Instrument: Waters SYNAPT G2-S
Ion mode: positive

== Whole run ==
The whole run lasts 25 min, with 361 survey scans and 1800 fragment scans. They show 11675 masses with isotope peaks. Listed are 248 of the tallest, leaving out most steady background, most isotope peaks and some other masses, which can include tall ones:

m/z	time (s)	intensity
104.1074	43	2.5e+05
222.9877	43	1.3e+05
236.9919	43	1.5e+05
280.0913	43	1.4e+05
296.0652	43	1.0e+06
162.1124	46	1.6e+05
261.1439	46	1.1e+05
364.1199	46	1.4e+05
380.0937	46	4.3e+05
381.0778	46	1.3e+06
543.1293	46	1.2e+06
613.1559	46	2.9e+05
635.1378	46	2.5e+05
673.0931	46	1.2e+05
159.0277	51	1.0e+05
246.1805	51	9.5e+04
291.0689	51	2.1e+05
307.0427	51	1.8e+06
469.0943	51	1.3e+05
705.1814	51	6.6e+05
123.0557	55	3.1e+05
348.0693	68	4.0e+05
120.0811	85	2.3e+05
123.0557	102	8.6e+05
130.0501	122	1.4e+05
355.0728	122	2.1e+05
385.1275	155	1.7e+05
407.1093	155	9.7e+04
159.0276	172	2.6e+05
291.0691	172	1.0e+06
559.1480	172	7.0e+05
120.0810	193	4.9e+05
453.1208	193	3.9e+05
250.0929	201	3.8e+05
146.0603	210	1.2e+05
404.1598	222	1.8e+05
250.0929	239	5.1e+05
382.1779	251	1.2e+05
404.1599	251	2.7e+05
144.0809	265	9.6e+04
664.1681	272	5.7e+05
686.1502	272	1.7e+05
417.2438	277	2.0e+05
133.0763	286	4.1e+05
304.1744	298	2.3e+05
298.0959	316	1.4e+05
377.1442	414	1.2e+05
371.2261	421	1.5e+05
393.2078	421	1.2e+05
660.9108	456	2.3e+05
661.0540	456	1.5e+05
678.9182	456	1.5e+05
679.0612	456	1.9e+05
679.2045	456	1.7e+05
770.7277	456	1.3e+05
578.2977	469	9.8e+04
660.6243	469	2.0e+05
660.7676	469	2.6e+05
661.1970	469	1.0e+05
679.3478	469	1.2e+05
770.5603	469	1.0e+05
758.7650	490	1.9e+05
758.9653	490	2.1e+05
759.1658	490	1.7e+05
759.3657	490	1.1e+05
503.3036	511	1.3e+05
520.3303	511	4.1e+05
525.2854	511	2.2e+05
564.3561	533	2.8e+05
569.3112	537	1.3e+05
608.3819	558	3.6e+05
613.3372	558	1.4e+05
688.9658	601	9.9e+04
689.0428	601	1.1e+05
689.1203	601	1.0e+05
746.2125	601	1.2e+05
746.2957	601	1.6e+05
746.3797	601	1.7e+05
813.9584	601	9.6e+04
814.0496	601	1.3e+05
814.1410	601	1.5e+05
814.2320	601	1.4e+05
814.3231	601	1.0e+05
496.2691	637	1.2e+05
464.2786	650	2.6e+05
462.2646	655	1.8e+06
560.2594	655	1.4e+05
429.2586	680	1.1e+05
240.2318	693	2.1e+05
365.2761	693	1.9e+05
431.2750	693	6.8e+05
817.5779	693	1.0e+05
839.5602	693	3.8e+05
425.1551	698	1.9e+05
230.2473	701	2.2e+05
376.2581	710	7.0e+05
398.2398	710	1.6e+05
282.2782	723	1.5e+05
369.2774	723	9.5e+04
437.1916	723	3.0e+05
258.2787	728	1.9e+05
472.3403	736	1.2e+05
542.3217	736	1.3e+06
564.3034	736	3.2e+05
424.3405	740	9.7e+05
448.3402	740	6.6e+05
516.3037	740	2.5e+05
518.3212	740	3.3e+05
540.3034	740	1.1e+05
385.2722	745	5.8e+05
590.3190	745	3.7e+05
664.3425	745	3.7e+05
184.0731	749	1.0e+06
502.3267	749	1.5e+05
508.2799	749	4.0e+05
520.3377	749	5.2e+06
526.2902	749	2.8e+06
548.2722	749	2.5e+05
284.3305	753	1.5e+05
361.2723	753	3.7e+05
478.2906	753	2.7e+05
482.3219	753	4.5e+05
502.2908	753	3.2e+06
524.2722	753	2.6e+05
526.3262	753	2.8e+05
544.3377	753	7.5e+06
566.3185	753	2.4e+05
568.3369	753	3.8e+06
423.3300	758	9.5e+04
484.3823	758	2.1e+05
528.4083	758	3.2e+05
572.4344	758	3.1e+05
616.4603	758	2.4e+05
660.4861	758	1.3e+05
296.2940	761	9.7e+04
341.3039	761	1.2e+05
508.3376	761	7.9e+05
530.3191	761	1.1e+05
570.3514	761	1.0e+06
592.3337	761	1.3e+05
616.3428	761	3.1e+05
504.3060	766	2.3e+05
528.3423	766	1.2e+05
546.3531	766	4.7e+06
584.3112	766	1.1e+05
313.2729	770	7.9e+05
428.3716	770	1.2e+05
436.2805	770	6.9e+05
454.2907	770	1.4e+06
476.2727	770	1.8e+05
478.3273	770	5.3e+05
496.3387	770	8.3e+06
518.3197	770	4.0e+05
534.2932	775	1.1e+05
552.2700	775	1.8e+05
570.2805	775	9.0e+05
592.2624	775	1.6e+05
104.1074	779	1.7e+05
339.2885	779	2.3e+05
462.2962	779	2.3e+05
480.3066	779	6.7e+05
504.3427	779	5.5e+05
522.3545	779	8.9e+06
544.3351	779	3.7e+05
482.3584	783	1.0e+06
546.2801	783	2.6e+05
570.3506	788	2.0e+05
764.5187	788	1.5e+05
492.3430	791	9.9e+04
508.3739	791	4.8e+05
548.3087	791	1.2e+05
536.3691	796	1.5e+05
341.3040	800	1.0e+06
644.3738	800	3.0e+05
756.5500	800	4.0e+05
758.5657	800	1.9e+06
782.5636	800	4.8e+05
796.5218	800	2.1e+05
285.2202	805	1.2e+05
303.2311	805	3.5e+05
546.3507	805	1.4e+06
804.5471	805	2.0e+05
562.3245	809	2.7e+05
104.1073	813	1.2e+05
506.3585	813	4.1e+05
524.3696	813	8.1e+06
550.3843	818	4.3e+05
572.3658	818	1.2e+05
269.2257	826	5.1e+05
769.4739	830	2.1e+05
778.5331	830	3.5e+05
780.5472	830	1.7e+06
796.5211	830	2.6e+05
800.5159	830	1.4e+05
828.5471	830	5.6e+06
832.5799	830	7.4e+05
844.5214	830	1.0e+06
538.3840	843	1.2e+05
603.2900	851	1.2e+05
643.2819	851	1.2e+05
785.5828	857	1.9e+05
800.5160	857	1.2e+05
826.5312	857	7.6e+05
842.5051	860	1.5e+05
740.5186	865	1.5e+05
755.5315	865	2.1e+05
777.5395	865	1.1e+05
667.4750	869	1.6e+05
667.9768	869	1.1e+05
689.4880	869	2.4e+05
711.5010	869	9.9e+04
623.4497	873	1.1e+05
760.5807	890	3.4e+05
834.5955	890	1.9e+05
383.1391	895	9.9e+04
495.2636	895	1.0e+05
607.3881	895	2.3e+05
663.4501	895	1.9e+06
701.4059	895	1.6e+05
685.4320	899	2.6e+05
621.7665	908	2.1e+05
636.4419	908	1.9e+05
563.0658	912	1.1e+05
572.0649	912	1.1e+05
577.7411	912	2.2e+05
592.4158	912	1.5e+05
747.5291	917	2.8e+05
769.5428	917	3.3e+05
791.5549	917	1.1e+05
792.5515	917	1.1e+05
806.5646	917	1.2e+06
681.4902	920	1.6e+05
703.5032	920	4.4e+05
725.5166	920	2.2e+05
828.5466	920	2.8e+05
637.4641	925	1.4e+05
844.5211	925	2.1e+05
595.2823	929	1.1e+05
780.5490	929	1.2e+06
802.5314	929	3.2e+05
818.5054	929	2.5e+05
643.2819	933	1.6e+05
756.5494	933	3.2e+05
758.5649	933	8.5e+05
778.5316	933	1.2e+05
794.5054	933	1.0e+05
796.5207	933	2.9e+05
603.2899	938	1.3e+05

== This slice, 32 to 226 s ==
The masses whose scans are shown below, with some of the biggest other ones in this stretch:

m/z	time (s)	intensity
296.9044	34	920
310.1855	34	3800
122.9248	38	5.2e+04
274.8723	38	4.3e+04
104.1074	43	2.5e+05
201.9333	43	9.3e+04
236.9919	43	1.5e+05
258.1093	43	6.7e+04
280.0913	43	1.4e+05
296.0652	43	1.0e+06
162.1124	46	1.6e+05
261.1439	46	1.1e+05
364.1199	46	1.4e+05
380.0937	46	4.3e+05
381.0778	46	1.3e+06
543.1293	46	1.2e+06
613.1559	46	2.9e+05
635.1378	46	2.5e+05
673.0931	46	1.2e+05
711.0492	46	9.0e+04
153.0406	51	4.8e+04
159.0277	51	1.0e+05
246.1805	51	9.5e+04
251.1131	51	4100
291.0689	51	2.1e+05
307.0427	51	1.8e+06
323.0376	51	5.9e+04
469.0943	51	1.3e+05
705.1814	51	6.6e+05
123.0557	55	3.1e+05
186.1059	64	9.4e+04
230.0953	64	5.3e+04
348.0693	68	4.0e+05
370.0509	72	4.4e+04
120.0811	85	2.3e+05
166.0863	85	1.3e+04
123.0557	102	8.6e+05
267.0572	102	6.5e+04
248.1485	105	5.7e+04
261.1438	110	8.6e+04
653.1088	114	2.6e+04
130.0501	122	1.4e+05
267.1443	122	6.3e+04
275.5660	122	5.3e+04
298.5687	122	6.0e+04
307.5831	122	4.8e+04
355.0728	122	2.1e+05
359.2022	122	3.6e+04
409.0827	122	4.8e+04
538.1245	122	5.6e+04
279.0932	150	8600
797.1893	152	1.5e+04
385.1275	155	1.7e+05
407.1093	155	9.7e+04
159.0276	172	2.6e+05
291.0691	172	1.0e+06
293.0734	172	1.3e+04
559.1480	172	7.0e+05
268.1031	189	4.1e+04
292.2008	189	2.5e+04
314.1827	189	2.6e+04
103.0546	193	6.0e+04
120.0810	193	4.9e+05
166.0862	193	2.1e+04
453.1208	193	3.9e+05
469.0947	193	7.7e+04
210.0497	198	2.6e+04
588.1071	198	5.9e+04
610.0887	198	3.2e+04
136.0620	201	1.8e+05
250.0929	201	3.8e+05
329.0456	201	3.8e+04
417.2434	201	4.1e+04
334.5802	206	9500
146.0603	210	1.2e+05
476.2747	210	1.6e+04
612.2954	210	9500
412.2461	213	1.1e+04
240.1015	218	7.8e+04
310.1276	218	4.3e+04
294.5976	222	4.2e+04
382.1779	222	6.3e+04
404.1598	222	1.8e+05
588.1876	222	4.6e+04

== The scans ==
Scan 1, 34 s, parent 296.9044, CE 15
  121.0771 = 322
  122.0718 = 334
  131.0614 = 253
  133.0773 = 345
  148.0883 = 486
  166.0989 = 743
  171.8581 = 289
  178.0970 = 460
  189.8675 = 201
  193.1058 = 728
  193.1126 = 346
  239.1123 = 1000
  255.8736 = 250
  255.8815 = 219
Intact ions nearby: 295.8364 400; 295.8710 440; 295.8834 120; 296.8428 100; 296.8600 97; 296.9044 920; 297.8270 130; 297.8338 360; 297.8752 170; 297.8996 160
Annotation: Unknown.

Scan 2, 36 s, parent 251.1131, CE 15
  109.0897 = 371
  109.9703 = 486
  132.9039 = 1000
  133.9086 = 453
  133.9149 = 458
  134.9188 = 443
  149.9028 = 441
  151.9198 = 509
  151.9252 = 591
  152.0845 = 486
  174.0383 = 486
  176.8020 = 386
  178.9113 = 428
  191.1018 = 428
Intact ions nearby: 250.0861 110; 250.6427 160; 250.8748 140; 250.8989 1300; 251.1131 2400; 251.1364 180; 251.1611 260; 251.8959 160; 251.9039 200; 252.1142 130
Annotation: Unassigned. The spectrum may be mixed.

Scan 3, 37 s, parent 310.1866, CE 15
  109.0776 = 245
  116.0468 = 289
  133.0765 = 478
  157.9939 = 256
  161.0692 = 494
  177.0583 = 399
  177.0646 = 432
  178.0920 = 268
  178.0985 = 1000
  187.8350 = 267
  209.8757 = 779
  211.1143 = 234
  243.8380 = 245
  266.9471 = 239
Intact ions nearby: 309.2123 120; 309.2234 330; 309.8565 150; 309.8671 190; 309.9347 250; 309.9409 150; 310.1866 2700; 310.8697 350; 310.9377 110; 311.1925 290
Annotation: Low-mass fragments fit 133.0765 C8H9N2+.

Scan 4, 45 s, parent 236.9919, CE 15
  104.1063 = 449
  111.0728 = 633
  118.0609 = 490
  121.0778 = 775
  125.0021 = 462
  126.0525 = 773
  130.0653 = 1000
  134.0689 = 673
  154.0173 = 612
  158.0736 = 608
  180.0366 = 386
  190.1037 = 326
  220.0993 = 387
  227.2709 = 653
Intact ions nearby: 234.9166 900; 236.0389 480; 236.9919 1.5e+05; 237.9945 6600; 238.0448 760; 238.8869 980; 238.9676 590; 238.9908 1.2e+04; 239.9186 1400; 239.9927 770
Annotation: No confident match or formula.

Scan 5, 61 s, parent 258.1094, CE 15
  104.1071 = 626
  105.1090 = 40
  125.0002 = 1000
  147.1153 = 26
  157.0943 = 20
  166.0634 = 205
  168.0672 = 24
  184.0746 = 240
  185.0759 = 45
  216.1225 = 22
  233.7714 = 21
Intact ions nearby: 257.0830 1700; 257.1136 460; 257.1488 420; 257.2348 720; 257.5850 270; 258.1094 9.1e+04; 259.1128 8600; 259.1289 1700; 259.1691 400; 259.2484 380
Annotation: Ion formula probably C8H21NO6P+. This scan alone may not settle the call. (p = 0.69).
Peaks: 104.1071 C5H14NO+; 125.0002 C2H6O4P+; 166.0634 C5H13NO3P+

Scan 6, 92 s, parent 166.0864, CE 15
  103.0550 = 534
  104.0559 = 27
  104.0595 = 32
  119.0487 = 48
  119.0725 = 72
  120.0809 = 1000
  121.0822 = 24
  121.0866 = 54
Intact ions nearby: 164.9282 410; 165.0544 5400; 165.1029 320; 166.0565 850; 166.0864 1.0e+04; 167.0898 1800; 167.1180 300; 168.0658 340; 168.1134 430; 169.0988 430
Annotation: Likely Phenylalanine, NC(Cc1ccccc1)C(=O)O or a close isomer (C9H11NO2, [M+H]+). (p = 0.73). Likely class: Carboxylic acids and derivatives.
Ranked candidates for C9H11NO2 [M+H]+: 0.46 Phenylalanine, NC(Cc1ccccc1)C(=O)O; 0.54 other
Peaks: 103.0550 C8H7+; 119.0487 C8H7O+; 120.0809 C8H10N+

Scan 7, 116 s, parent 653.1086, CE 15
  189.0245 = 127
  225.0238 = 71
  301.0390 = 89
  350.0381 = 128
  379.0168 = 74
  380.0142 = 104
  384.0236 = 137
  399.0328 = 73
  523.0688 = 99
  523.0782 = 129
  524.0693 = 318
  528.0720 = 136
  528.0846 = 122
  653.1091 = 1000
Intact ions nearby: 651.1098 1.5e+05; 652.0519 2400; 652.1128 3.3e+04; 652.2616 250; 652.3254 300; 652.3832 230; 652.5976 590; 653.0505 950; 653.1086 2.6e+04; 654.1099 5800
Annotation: Losses from the precursor: C5H7NO3 to 524.0693.

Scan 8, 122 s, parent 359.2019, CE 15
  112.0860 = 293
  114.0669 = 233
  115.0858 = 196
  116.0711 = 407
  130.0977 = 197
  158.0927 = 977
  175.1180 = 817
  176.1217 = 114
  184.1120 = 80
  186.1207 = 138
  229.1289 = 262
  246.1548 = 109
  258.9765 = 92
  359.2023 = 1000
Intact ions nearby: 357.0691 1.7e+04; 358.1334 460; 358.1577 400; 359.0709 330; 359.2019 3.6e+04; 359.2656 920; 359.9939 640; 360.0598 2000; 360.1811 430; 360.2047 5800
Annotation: C14H27N6O5+; most likely C14H26N6O5 as [M+H]+. No structure assigned. (p = 0.86).
Peaks: 114.0669 C4H8N3O+; 115.0858 C5H11N2O+; 116.0711 C5H10NO2+; 130.0977 C5H12N3O+; 158.0927 C6H12N3O2+; 229.1289 C9H17N4O3+; 359.2023 C14H27N6O5+ (precursor)

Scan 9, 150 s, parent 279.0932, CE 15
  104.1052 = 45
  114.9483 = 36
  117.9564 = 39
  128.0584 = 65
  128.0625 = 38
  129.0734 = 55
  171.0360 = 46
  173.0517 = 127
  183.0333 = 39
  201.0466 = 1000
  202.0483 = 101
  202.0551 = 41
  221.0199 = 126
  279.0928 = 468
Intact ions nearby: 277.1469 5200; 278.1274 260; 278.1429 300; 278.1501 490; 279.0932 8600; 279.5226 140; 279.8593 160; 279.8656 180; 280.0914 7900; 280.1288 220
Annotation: [M+H]+ of C18H15OP; best candidate, uncertain: Triphenylphosphine oxide, O=P(c1ccccc1)(c1ccccc1)c1ccccc1. (p = 0.67). Likely class: Benzene and substituted derivatives. This scan alone may not settle the call.
Ranked candidates for C18H15OP [M+H]+: 0.67 Triphenylphosphine oxide, O=P(c1ccccc1)(c1ccccc1)c1ccccc1; 0.33 other
Peaks: 201.0466 C12H10OP+; 279.0928 C18H16OP+ (precursor)

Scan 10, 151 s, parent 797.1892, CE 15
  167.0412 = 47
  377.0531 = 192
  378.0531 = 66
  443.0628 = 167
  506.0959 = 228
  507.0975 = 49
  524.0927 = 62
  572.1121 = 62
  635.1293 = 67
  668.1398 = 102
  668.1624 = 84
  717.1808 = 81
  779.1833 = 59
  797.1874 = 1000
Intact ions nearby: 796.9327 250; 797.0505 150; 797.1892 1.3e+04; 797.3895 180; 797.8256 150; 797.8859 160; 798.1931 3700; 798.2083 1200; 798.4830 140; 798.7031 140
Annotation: Losses from the precursor: H2O to 779.1833.

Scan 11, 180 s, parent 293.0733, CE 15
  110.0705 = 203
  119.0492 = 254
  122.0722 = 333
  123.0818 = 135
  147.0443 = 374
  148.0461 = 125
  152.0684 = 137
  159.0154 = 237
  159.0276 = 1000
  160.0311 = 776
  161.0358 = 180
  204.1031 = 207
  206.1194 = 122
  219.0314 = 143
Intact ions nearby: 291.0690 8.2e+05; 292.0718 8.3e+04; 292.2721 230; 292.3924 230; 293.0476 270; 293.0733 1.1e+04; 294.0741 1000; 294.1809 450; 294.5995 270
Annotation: Not annotated.

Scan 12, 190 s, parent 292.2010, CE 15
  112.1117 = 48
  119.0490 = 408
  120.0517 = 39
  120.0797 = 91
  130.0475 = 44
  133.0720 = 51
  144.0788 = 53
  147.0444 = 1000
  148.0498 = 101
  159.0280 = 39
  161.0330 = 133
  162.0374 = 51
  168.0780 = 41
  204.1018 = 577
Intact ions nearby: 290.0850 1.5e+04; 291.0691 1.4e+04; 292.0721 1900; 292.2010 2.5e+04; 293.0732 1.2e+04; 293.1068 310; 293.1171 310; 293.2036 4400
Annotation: Ion formula probably C16H26N3O2+. This scan alone may not settle the call. (p = 0.71).
Ranked candidates for C16H25N3O2 [M+H]+: 0.10 p-Coumaroyl spermidine, NCCCNCCCCNC(=O)C=Cc1ccc(O)cc1; 0.03 NCCCCNCCCNC(=O)C=Cc1ccc(O)cc1 (in silico); 0.87 other
Peaks: 112.1117 C7H14N+; 119.0490 C8H7O+; 147.0444 C9H7O2+; 204.1018 C12H14NO2+

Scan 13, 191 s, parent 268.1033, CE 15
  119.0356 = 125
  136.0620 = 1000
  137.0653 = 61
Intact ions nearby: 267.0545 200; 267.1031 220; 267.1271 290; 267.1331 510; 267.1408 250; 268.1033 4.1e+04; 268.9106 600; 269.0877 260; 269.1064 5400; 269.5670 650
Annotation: [M+H]+ of C10H13N5O4; a weak lead is Adenosine, Nc1ncnc2c1ncn2C1OC(CO)C(O)C1O or something close to it. (p = 0.62).
Ranked candidates for C10H13N5O4 [M+H]+: 0.38 Adenosine, Nc1ncnc2c1ncn2C1OC(CO)C(O)C1O; 0.62 other
Peaks: 119.0356 C5H3N4+; 136.0620 C5H6N5+

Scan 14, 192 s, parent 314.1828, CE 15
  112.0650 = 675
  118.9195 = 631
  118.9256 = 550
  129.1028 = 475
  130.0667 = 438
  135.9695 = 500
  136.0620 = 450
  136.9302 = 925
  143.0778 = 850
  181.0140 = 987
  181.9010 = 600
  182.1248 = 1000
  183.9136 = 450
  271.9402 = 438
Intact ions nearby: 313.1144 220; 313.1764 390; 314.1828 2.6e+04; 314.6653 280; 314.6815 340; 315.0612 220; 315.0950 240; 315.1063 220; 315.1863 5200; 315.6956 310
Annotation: Ion formula probably C16H25N3NaO2+. This ion alone may not settle the call. Some main peaks are unassigned, so the spectrum may be mixed.

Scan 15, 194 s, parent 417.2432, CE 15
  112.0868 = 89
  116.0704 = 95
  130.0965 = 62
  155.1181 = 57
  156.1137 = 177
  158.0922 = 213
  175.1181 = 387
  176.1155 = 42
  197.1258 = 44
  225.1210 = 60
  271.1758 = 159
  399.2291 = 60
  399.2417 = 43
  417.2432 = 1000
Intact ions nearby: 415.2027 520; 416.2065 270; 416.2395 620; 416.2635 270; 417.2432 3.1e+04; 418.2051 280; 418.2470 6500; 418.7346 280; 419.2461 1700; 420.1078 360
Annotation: Low-mass fragments fit 158.0922 C6H12N3O2+, 155.1181 C8H15N2O+, 116.0704 C5H10NO2+, 112.0868 C5H10N3+.

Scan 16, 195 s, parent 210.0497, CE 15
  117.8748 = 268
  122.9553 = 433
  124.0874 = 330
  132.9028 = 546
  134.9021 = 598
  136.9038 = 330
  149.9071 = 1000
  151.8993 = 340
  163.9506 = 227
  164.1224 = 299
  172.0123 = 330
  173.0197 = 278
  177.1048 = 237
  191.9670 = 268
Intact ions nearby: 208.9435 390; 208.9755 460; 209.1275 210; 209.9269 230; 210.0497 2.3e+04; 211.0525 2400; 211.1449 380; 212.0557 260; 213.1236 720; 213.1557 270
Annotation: Unknown.

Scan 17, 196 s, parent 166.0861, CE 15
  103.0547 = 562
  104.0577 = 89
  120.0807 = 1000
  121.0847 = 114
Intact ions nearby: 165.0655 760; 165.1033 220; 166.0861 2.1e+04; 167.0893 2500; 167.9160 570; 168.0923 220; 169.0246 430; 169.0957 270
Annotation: Likely Phenylalanine, NC(Cc1ccccc1)C(=O)O or a close isomer (C9H11NO2, [M+H]+). (p = 0.73). Likely class: Carboxylic acids and derivatives.
Ranked candidates for C9H11NO2 [M+H]+: 0.46 Phenylalanine, NC(Cc1ccccc1)C(=O)O; 0.54 other
Peaks: 103.0547 C8H7+; 120.0807 C8H10N+

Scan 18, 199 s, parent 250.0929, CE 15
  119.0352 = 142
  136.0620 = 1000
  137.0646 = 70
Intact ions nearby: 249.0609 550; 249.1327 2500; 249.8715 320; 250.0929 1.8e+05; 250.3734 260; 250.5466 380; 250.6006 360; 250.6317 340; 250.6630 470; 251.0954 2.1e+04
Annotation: Ion formula probably C10H12N5O3+. This ion alone may not settle the call. (p = 0.74).
Peaks: 119.0352 C5H3N4+; 136.0620 C5H6N5+

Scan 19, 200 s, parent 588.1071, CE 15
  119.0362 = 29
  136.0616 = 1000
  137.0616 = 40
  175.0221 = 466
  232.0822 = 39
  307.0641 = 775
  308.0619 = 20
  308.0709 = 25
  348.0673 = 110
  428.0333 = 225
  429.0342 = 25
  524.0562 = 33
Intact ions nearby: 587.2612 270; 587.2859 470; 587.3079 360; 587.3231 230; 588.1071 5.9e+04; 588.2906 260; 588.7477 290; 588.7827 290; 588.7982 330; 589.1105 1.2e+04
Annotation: C17H28N5O14P2+; most likely C17H27N5O14P2 as [M+H]+. No structure assigned. (p = 0.85). Likely class: Purine nucleotides.
Ranked candidates for C17H27N5O14P2 [M+H]+: 0.47 CCOC1OC(COP(=O)(O)OP(=O)(O)OCC2OC(n3cnc4c(N)ncnc43)C(O)C2O)C(O)C1O; 0.53 other
Peaks: 136.0616 C5H6N5+; 175.0221 C4H5N3O5+•

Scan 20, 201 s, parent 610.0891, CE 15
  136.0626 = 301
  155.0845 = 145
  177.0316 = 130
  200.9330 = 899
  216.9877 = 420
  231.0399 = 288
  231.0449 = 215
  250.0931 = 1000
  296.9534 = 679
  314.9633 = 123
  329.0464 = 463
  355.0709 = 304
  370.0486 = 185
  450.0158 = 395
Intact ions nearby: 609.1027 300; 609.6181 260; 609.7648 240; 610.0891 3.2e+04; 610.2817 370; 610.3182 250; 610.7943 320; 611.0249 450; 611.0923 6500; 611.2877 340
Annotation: Elutes with scan 19, and together they fit one molecule, C17H27N5O14P2, as [M+H]+ there and [M+Na]+ here. [M+Na]+ of C17H27N5O14P2; a weak lead is CCOC1OC(COP(=O)(O)OP(=O)(O)OCC2OC(n3cnc4c(N)ncnc43)C(O)C2O)C(O)C1O or something close to it. (p = 0.54). Likely class: Purine nucleotides.
Peaks: 136.0626 C5H6N5+; 216.9877 C5H7NaO6P+

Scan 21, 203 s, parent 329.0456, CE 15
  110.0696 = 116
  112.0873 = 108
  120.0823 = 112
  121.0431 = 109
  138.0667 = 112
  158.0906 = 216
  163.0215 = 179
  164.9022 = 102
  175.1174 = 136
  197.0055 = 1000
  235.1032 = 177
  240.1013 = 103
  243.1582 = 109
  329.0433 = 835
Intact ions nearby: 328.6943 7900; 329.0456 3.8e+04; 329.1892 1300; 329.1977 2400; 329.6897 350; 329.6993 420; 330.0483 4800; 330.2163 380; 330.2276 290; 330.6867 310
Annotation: Losses from the precursor: C5H8O4 to 197.0055.

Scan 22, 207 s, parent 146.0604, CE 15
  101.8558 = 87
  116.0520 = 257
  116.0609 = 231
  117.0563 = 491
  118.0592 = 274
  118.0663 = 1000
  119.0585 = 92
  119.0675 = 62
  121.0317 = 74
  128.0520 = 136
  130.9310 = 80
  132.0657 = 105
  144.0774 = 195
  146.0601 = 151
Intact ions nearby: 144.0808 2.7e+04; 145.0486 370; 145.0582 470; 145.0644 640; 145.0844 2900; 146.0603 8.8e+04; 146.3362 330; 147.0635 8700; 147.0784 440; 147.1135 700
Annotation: Losses from the precursor: CO to 118.0663.

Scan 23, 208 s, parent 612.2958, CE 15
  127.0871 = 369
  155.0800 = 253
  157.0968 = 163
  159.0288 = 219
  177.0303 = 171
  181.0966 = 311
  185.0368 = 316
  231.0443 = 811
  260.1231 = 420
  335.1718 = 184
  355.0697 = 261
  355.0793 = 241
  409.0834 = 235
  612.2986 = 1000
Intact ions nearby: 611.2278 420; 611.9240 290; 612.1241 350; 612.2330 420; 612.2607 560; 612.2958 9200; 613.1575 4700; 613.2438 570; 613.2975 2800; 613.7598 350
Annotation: Low-mass fragments fit 127.0871 C6H11N2O+.

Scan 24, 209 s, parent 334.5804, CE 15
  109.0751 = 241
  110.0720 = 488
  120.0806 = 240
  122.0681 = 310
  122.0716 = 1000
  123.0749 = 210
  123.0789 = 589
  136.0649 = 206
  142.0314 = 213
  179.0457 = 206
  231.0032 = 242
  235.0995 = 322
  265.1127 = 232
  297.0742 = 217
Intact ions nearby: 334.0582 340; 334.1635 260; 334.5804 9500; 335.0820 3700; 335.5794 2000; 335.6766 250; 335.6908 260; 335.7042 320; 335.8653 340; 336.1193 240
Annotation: Low-mass fragments fit 120.0806 C8H10N+. Commonly read as 120.0806 (phenylalanine immonium), though other structures fit. The spectrum may be mixed.

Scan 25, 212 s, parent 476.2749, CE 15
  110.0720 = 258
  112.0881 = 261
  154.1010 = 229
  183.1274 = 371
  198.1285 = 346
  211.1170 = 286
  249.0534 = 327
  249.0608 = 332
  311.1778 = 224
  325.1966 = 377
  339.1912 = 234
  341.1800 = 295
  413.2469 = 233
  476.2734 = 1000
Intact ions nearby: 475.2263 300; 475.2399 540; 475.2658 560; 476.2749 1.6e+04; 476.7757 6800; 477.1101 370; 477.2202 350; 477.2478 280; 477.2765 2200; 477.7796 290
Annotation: Likely multiply charged ion. This ion alone may not settle the call. (p = 0.90)

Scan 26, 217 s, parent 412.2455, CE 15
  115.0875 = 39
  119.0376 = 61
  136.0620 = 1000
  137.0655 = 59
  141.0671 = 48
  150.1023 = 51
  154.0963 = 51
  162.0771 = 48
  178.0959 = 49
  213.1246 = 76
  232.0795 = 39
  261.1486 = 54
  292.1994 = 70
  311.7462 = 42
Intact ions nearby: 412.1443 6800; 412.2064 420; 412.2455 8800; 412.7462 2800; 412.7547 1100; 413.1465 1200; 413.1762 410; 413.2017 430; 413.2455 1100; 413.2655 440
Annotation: Likely multiply charged ion. This ion alone may not settle the call. (p = 0.90) The spectrum may be mixed.

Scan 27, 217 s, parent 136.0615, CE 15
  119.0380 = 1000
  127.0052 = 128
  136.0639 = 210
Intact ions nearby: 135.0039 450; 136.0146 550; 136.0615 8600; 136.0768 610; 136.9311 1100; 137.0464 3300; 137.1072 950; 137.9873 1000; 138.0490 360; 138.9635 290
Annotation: The ion is C5H6N5+. This scan alone may not settle the call.

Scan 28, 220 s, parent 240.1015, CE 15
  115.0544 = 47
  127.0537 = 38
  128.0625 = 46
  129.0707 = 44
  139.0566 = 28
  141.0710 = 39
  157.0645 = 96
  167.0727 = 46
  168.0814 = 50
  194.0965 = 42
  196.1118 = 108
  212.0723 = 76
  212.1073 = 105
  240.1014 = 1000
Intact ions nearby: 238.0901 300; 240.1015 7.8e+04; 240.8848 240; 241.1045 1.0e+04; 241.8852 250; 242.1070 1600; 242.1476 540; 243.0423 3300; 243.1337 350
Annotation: Reads as calcium adduct ion (CaC9H18N3O2+). (p = 0.54)

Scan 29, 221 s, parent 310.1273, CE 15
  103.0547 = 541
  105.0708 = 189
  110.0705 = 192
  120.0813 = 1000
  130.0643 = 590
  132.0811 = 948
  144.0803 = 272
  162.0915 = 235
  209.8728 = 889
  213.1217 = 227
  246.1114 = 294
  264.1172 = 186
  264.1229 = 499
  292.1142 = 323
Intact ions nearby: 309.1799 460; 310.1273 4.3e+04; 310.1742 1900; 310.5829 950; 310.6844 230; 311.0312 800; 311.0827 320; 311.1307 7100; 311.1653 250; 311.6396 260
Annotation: Ion formula probably C15H20NO6+. (p = 0.85).
Peaks: 103.0547 C8H7+; 105.0708 C8H9+; 120.0813 C8H10N+; 132.0811 C9H10N+; 144.0803 C10H10N+; 162.0915 C10H12NO+; 264.1229 C14H18NO4+

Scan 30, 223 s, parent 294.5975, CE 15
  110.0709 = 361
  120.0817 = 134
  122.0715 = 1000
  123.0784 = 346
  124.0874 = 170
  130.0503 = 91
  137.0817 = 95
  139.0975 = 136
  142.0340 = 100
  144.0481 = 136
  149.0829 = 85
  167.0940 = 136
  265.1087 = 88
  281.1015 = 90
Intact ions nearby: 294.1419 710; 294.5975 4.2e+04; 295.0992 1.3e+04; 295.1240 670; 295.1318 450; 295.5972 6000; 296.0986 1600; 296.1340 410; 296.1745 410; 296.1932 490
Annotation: No confident match or formula.

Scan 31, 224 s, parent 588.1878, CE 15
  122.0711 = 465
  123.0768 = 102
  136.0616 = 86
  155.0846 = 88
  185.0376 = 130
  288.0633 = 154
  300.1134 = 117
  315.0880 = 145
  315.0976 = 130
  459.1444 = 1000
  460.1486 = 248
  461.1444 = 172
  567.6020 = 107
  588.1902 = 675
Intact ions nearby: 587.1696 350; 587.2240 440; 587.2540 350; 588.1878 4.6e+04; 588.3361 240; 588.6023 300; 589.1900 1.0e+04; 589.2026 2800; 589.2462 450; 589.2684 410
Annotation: C22H34N7O8S2+; most likely C22H33N7O8S2 as [M+H]+. No structure assigned. This scan alone may not settle the call. (p = 0.81).
Ranked candidates for C22H33N7O8S2 [M+H]+: 0.12 CC(=C(CCO)SSCC(NC(=O)CCC(N)C(=O)O)C(=O)NCC(=O)O)N(C=O)Cc1cnc(C)nc1N (in silico); 0.88 other
Peaks: 122.0711 C6H8N3+; 136.0616 C5H6N5+; 185.0376 C7H9N2O2S+; 459.1444 C20H23N6O5S+; 588.1902 C22H34N7O8S2+ (precursor)

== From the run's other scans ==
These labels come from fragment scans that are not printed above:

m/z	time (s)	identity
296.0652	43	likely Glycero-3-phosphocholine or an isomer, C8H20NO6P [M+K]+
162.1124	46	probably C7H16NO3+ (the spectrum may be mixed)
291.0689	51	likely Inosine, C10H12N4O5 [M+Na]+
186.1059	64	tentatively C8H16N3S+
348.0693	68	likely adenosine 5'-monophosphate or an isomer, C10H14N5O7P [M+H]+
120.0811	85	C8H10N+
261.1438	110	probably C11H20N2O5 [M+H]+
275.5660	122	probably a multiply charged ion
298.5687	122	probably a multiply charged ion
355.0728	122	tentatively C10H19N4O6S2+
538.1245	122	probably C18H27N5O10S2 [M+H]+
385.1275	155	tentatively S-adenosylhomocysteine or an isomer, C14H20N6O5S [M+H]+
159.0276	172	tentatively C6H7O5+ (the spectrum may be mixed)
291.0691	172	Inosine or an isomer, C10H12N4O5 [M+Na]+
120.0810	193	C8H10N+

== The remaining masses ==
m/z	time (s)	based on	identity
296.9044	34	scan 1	no label
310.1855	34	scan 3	no label
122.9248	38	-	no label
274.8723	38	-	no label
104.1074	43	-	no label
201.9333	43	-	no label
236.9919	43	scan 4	no label
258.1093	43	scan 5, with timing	probably [M+H]+ of the molecule that gives 296.0652 (likely Glycero-3-phosphocholine or an isomer)
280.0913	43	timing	probably [M+Na]+ of the molecule that gives 296.0652 (likely Glycero-3-phosphocholine or an isomer)
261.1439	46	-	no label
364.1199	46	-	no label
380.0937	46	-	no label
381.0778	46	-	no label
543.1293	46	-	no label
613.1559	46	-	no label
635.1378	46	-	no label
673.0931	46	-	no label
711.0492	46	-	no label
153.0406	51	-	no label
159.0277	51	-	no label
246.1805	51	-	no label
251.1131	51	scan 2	no label
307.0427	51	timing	probably [M+K]+ of the molecule that gives 291.0689 (likely Inosine)
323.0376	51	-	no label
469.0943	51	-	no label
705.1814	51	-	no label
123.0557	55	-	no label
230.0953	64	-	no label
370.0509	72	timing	probably [M+Na]+ of the molecule that gives 348.0693 (likely adenosine 5'-monophosphate or an isomer)
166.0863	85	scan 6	likely Phenylalanine or an isomer, C9H11NO2 [M+H]+
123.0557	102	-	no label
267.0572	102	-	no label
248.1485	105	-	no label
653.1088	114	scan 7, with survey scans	probably an isotope peak of 651.1098
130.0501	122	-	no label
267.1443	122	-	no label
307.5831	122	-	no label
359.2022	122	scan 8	probably C14H26N6O5 [M+H]+
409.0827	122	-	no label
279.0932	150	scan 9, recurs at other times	tentatively Triphenylphosphine oxide, C18H15OP [M+H]+, usually a lab contaminant (perhaps background, or a peak's tail)
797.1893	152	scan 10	no label
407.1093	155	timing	probably [M+Na]+ of the molecule that gives 385.1275 (tentatively S-adenosylhomocysteine or an isomer)
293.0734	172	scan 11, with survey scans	probably an isotope peak of 291.0691
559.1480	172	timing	probably [2M+Na]+ of the molecule that gives 291.0691 (Inosine or an isomer)
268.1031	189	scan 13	tentatively Adenosine or an isomer, C10H13N5O4 [M+H]+
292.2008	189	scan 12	tentatively C16H26N3O2+
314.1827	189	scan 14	tentatively C16H25N3NaO2+ (the spectrum may be mixed)
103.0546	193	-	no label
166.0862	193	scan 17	likely Phenylalanine or an isomer, C9H11NO2 [M+H]+
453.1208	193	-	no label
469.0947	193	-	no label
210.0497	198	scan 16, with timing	probably [M+2Na-H]+ of the molecule that gives 166.0862 (likely Phenylalanine or an isomer)
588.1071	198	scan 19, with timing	probably [M+H]+ of the molecule that gives 610.0887 (C17H27N5O14P2)
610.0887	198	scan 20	tentatively CCOC1OC(COP(=O)(O)OP(=O)(O)OCC2OC(n3cnc4c(N)ncnc43)C(O)C2O)C(O)C1O or an isomer, C17H27N5O14P2 [M+Na]+
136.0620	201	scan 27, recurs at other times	probably C5H6N5+ (perhaps background, or a peak's tail)
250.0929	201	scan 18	tentatively C10H12N5O3+
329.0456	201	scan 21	no label
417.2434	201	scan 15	no label
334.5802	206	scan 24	no label
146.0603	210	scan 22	no label
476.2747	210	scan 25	probably a multiply charged ion
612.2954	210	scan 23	no label
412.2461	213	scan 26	probably a multiply charged ion
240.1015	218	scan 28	probably a calcium adduct ion
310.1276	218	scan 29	tentatively C15H20NO6+
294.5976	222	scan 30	no label
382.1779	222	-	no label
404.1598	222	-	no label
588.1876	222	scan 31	probably C22H33N7O8S2 [M+H]+

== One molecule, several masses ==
- At 43 s, 3 masses probably come from one molecule, likely Glycero-3-phosphocholine or an isomer (C8H20NO6P): 296.0652 [M+K]+, 258.1093 [M+H]+ and 280.0913 [M+Na]+.
- At 51 s, 2 masses probably come from one molecule, likely Inosine (C10H12N4O5): 291.0689 [M+Na]+ and 307.0427 [M+K]+.
- At 68 s, 2 masses probably come from one molecule, likely adenosine 5'-monophosphate or an isomer (C10H14N5O7P): 348.0693 [M+H]+ and 370.0509 [M+Na]+.
- At 155 s, 2 masses probably come from one molecule, tentatively S-adenosylhomocysteine or an isomer (C14H20N6O5S): 385.1275 [M+H]+ and 407.1093 [M+Na]+.
- At 172 s, 2 masses probably come from one molecule, Inosine or an isomer (C10H12N4O5): 291.0691 [M+Na]+ and 559.1480 [2M+Na]+.
- At 193 s, 2 masses probably come from one molecule, likely Phenylalanine or an isomer (C9H11NO2): 166.0862 [M+H]+ and 210.0497 [M+2Na-H]+.
- At 198 s, 2 masses probably come from one molecule, tentatively CCOC1OC(COP(=O)(O)OP(=O)(O)OCC2OC(n3cnc4c(N)ncnc43)C(O)C2O)C(O)C1O or an isomer (C17H27N5O14P2): 610.0887 [M+Na]+ and 588.1071 [M+H]+.